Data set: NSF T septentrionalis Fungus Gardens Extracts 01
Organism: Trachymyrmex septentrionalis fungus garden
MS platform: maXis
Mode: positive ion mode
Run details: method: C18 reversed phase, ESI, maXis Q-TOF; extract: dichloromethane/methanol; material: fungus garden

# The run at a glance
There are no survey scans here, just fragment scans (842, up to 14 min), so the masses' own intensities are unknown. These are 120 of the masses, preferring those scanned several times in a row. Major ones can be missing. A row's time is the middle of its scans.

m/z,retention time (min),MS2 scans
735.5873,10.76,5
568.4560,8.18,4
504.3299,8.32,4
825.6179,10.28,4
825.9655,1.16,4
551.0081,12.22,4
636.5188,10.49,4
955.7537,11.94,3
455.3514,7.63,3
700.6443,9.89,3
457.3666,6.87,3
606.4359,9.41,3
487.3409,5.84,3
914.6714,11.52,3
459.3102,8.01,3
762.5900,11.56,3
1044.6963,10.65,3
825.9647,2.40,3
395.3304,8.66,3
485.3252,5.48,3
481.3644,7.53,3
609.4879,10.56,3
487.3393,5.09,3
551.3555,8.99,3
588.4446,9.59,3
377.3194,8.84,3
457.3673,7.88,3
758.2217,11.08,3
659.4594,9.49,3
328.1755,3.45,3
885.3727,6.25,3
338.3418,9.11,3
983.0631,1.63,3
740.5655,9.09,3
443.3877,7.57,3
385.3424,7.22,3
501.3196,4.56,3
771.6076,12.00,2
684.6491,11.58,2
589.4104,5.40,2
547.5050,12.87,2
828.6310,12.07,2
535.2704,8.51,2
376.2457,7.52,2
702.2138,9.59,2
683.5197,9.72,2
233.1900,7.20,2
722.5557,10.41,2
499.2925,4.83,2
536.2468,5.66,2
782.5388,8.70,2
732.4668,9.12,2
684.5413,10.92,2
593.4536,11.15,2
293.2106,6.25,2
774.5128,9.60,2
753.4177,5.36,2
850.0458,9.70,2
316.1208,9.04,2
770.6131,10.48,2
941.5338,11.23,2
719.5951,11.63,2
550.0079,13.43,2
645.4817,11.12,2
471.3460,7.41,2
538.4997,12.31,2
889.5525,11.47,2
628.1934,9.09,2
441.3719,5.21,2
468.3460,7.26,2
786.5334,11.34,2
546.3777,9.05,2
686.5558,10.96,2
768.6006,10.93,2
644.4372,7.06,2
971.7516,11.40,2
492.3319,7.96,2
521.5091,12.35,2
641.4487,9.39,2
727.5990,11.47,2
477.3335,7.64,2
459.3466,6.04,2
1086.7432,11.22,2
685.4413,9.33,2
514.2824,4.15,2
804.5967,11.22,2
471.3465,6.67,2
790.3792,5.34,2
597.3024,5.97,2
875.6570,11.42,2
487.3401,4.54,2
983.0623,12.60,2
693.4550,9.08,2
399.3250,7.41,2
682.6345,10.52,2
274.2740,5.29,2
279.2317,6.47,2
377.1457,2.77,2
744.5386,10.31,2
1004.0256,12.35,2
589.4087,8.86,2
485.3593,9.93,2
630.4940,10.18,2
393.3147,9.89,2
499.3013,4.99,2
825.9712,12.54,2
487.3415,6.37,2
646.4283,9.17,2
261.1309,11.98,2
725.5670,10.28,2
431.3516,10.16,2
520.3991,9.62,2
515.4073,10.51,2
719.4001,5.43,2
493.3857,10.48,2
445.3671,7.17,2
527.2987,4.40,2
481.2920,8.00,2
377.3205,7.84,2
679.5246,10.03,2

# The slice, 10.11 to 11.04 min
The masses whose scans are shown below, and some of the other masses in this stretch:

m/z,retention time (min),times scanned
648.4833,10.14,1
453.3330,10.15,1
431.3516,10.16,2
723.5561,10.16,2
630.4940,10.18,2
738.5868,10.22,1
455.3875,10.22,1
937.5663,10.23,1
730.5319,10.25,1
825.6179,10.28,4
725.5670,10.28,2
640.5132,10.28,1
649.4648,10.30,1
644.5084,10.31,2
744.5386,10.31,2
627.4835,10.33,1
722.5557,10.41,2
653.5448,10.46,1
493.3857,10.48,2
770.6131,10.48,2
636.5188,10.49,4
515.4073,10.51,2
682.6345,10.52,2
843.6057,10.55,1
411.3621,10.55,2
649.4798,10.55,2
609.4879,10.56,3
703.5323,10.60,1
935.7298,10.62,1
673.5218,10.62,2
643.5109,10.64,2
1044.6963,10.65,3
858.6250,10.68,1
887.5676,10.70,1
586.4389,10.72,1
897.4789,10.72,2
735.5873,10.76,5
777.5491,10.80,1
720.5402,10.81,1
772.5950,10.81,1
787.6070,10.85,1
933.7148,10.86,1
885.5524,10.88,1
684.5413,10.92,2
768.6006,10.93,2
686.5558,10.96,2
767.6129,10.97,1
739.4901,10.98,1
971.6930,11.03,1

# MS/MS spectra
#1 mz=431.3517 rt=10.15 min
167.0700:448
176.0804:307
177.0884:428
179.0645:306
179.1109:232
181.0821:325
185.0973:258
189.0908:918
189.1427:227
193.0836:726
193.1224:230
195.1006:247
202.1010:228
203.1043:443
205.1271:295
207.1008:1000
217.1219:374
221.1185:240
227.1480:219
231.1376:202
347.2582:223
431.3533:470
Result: Composition C28H47O3+; not identified further. Much of the strong signal is not assigned to this ion.

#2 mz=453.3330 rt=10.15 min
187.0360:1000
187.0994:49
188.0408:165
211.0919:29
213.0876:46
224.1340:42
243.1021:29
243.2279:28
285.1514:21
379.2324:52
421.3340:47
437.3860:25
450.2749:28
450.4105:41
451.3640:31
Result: Best ion formula, uncertain: C28H46NaO3+. Another ion of the same compound would help confirm this.
Peak formulas, by exact mass: 187.0360: C9H8NaO3+; 213.0876: C12H14NaO2+

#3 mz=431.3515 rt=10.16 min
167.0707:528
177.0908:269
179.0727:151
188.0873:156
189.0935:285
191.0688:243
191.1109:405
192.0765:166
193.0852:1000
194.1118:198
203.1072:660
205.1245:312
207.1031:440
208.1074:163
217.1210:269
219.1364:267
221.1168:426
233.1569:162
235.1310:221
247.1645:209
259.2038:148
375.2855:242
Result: Best ion formula, uncertain: C28H47O3+.

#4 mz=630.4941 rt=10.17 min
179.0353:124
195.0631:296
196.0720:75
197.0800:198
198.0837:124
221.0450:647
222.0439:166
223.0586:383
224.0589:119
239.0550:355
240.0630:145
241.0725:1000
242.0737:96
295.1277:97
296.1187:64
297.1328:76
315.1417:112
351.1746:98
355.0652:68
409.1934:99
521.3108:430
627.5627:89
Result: Best ion formula, uncertain: C35H68NO8+. A better scan would help confirm this.

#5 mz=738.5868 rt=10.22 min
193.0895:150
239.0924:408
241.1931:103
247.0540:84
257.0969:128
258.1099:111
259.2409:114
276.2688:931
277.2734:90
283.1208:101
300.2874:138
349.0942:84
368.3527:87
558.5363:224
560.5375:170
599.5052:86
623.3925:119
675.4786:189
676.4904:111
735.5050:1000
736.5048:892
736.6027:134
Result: Best ion formula, uncertain: C43H80NO8+.

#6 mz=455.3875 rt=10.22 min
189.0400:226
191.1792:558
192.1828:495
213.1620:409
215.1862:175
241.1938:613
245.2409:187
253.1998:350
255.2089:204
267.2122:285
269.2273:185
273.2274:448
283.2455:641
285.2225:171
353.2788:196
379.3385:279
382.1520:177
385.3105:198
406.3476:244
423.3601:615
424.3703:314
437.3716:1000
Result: Best ion formula, uncertain: C31H51O2+.

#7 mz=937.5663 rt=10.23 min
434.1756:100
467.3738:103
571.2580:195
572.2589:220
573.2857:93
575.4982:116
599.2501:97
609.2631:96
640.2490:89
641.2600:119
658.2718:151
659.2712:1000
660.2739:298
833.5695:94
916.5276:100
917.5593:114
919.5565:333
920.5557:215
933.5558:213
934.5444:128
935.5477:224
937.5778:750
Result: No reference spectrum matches. No confident formula. Losses from the precursor: H2O to 919.5565, HF to 917.5593.

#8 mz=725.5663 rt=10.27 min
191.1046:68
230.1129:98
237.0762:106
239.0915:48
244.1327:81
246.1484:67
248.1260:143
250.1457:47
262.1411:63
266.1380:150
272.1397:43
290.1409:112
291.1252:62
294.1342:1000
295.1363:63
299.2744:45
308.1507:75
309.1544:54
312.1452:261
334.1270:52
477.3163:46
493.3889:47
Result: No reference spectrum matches. Formula candidates: C41H77N2O8+, score 0.41.

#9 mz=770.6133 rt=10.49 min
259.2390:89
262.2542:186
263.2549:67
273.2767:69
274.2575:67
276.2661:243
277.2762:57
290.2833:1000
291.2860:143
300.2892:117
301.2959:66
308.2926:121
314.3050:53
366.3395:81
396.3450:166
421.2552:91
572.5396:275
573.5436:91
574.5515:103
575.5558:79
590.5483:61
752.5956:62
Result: Best ion formula, uncertain: C44H84NO9+. A better scan would help confirm this.
Peak formulas, by exact mass: 290.2833: C20H36N+; 300.2892: C18H38NO2+; 314.3050: C19H40NO2+; 396.3450: C24H46NO3+; 572.5396: C38H70NO2+; 575.5558: C42H71+; 590.5483: C38H72NO3+

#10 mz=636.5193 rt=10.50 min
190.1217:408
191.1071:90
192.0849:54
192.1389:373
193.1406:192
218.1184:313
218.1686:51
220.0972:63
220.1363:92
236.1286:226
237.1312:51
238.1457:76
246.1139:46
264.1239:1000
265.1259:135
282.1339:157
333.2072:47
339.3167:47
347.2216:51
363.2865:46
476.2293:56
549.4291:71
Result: Best ion formula, uncertain: C38H70NO6+.
Peak formulas, by exact mass: 190.1217: C12H16NO+; 191.1071: C12H15O2+; 192.1389: C12H18NO+; 220.0972: C12H14NO3+; 236.1286: C13H18NO3+; 264.1239: C14H18NO4+; 282.1339: C14H20NO5+; 333.2072: C20H29O4+; 347.2216: C21H31O4+

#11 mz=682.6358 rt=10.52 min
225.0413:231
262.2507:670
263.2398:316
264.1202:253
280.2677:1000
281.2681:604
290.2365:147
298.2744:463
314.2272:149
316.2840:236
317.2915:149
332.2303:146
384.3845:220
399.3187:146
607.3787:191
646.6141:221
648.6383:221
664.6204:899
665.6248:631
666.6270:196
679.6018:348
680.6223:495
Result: Composition C42H84NO5+; not identified further. Much of the strong signal is not assigned to this ion.

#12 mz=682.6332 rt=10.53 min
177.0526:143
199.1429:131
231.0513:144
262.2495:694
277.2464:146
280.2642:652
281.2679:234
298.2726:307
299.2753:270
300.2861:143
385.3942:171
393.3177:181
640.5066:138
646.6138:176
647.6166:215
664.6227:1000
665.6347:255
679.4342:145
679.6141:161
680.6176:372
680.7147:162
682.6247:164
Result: Ion C42H84NO5+, likely [M+H]+ of C42H83NO5; structure open.

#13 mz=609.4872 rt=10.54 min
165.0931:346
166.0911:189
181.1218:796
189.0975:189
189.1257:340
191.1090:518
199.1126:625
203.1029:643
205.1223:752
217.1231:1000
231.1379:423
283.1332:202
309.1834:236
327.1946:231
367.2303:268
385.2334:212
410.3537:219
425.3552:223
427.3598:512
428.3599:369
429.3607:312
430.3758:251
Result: Best ion formula, uncertain: C40H65O4+.

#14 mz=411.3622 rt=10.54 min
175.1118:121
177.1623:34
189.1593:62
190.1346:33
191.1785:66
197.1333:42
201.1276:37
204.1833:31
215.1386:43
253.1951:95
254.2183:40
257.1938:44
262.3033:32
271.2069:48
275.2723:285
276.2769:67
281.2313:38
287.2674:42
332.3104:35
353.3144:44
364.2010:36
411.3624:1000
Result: Best ion formula, uncertain: C29H47O+.

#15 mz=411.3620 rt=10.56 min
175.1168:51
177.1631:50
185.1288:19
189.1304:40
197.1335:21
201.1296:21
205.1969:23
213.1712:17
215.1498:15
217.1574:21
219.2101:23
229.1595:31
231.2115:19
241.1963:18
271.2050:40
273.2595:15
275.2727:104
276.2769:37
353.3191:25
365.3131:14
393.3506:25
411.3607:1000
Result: Best ion formula, uncertain: C29H47O+.

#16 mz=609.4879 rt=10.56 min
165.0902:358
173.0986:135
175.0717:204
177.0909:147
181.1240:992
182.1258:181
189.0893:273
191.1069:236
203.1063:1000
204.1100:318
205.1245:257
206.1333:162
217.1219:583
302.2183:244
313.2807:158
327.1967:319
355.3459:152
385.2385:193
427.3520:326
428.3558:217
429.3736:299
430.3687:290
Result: Best ion formula, uncertain: C40H65O4+. A better scan would help confirm this.

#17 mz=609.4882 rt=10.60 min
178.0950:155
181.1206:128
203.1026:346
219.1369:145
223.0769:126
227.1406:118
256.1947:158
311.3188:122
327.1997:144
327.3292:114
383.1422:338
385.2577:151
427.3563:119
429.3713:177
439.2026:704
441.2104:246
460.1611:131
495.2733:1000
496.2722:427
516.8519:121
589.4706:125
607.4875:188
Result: Best ion formula, uncertain: C40H65O4+. A better scan would help confirm this. Much of the strong signal is not assigned to this ion.

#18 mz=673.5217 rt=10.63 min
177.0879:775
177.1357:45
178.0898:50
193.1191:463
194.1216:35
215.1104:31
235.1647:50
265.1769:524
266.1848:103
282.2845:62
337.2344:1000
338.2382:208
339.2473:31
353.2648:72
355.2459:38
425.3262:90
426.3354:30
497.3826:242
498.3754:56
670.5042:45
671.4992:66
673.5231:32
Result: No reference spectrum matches. Formula candidates: C35H75N2NaO6P+, score 0.11.

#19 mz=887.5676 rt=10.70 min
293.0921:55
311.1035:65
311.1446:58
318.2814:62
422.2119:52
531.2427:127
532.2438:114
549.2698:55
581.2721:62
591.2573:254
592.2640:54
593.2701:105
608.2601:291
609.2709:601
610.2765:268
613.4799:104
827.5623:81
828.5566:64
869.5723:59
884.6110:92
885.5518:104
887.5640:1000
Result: Ion C55H75N4O6+, likely [M+H]+ of C55H74N4O6; structure open. Likely class: Tetrapyrroles and derivatives.
Candidates for C55H74N4O6 [M+H]+, with the chance of each: Bacteriochlorophyll B, CC=C1c2cc3[nH]c4c(c3C)C(=O)C(C(=O)OC)c4c3nc(cc4[nH]c(cc(n2)C1C)c(C(C)=O)c4C)C(C)C3CCC(=O)OCC=C(C)CCCC(C)CCCC(C)CCCC(C)C, p=0.17; C=Cc1c2[nH]c(c1C)C=C1NC(=C3c4[nH]c(c(C)c4C(=O)C3C(=O)OC)C=c3[nH]c(c(C=O)c3CC)=C2)C(CCC(=O)OCC=C(C)CCCC(C)CCCC(C)CCCC(C)C)C1C, p=0.14; something else, p=0.69
Peak formulas, by exact mass: 293.0921: C17H13N2O3+; 311.1035: C17H15N2O4+; 422.2119: C29H28NO2+; 532.2438: C30H34N3O6+; 549.2698: C30H37N4O6+; 591.2573: C35H35N4O5+; 608.2601: C35H36N4O6+•; 609.2709: C35H37N4O6+; 613.4799: C39H65O5+; 827.5623: C54H73N3O4+•; 887.5640: C55H75N4O6+ precursor

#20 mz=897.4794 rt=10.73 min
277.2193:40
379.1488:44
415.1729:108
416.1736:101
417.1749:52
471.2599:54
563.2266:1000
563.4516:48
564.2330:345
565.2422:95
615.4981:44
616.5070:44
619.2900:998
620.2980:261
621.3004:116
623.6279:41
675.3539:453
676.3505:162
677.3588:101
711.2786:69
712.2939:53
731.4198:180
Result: Best ion formula, uncertain: C53H69O12+.
Candidates for C53H68O12 [M+H]+, with the chance of each: CC(C)(C)c1cc(CCC(=O)OCC(COC(=O)CCc2ccc(O)cc2)(COC(=O)CCc2ccc(O)cc2)COC(=O)CCc2cc(C(C)(C)C)c(O)c(C(C)(C)C)c2)ccc1O (in silico), p=0.14; something else, p=0.86
Peak formulas, by exact mass: 379.1488: C30H19+; 415.1729: C23H27O7+; 417.1749: C19H29O10+; 471.2599: C24H39O9+; 563.2266: C32H35O9+; 564.2330: C32H36O9+•; 565.2422: C32H37O9+; 619.2900: C36H43O9+; 620.2980: C36H44O9+•; 675.3539: C40H51O9+; 711.2786: C41H43O11+

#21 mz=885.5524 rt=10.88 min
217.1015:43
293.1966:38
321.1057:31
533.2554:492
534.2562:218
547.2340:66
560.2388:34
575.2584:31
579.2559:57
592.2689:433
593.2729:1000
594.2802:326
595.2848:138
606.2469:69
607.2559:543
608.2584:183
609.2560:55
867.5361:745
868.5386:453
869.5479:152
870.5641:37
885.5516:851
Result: Best ion formula, uncertain: C55H73N4O6+. This spectrum alone may not be enough to confirm it.
Peak formulas, by exact mass: 217.1015: C17H13+; 533.2554: C33H33N4O3+; 547.2340: C33H31N4O4+; 592.2689: C37H38NO6+; 593.2729: C35H37N4O5+; 594.2802: C35H38N4O5+•; 607.2559: C35H35N4O6+; 885.5516: C55H73N4O6+ precursor

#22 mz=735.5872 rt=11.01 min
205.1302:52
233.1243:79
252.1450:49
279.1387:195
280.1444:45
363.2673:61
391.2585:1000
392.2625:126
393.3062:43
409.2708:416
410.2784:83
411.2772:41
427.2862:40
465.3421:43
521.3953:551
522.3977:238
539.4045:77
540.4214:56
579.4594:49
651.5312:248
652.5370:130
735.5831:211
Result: Best ion formula, uncertain: C43H79N2O7+.
Candidates for C43H78N2O7 [M+H]+, with the chance of each: CCCCC=CCC=CC(CCCCCCC(=O)NCC(=O)NC(CO)C(=O)O)OC(=O)CCCCCCCCCCCCCCCCCCCC, p=0.10; something else, p=0.90
Peak formulas, by exact mass: 252.1450: C10H22NO6+; 279.1387: C19H19O2+; 363.2673: C26H35O+; 391.2585: C22H35N2O4+; 409.2708: C22H37N2O5+; 521.3953: C30H53N2O5+; 539.4045: C30H55N2O6+; 579.4594: C35H63O6+; 652.5370: C38H72N2O6+•; 735.5831: C43H79N2O7+ precursor

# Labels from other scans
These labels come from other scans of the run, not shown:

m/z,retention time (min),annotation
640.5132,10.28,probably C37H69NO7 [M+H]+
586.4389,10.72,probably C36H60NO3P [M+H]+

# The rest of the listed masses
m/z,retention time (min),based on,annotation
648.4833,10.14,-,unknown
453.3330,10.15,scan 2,tentatively C28H46NaO3+
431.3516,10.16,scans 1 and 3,probably C28H47O3+ (the spectrum may be mixed)
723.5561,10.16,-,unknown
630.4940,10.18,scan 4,tentatively C35H68NO8+
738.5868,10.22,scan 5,tentatively C43H80NO8+
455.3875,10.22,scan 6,tentatively C31H51O2+
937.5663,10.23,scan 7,unknown
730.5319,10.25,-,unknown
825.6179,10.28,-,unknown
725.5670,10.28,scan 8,unknown
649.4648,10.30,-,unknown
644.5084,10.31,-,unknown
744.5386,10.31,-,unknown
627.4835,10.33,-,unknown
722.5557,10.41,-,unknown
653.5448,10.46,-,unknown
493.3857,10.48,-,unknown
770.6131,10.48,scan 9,tentatively C44H84NO9+
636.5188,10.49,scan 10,tentatively C38H70NO6+
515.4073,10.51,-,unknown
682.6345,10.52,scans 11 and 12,probably C42H83NO5 [M+H]+
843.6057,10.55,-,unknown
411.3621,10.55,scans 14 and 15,tentatively C29H47O+
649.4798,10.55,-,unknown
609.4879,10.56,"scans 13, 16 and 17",tentatively C40H65O4+
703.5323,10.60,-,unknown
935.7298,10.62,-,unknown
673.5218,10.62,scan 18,unknown
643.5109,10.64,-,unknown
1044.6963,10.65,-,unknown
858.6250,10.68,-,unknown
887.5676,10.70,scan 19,probably C55H74N4O6 [M+H]+
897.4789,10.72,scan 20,tentatively C53H69O12+
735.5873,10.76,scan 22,tentatively C43H79N2O7+
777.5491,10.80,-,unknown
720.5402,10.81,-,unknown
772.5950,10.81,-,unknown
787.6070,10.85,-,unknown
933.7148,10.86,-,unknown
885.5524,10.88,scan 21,tentatively C55H73N4O6+
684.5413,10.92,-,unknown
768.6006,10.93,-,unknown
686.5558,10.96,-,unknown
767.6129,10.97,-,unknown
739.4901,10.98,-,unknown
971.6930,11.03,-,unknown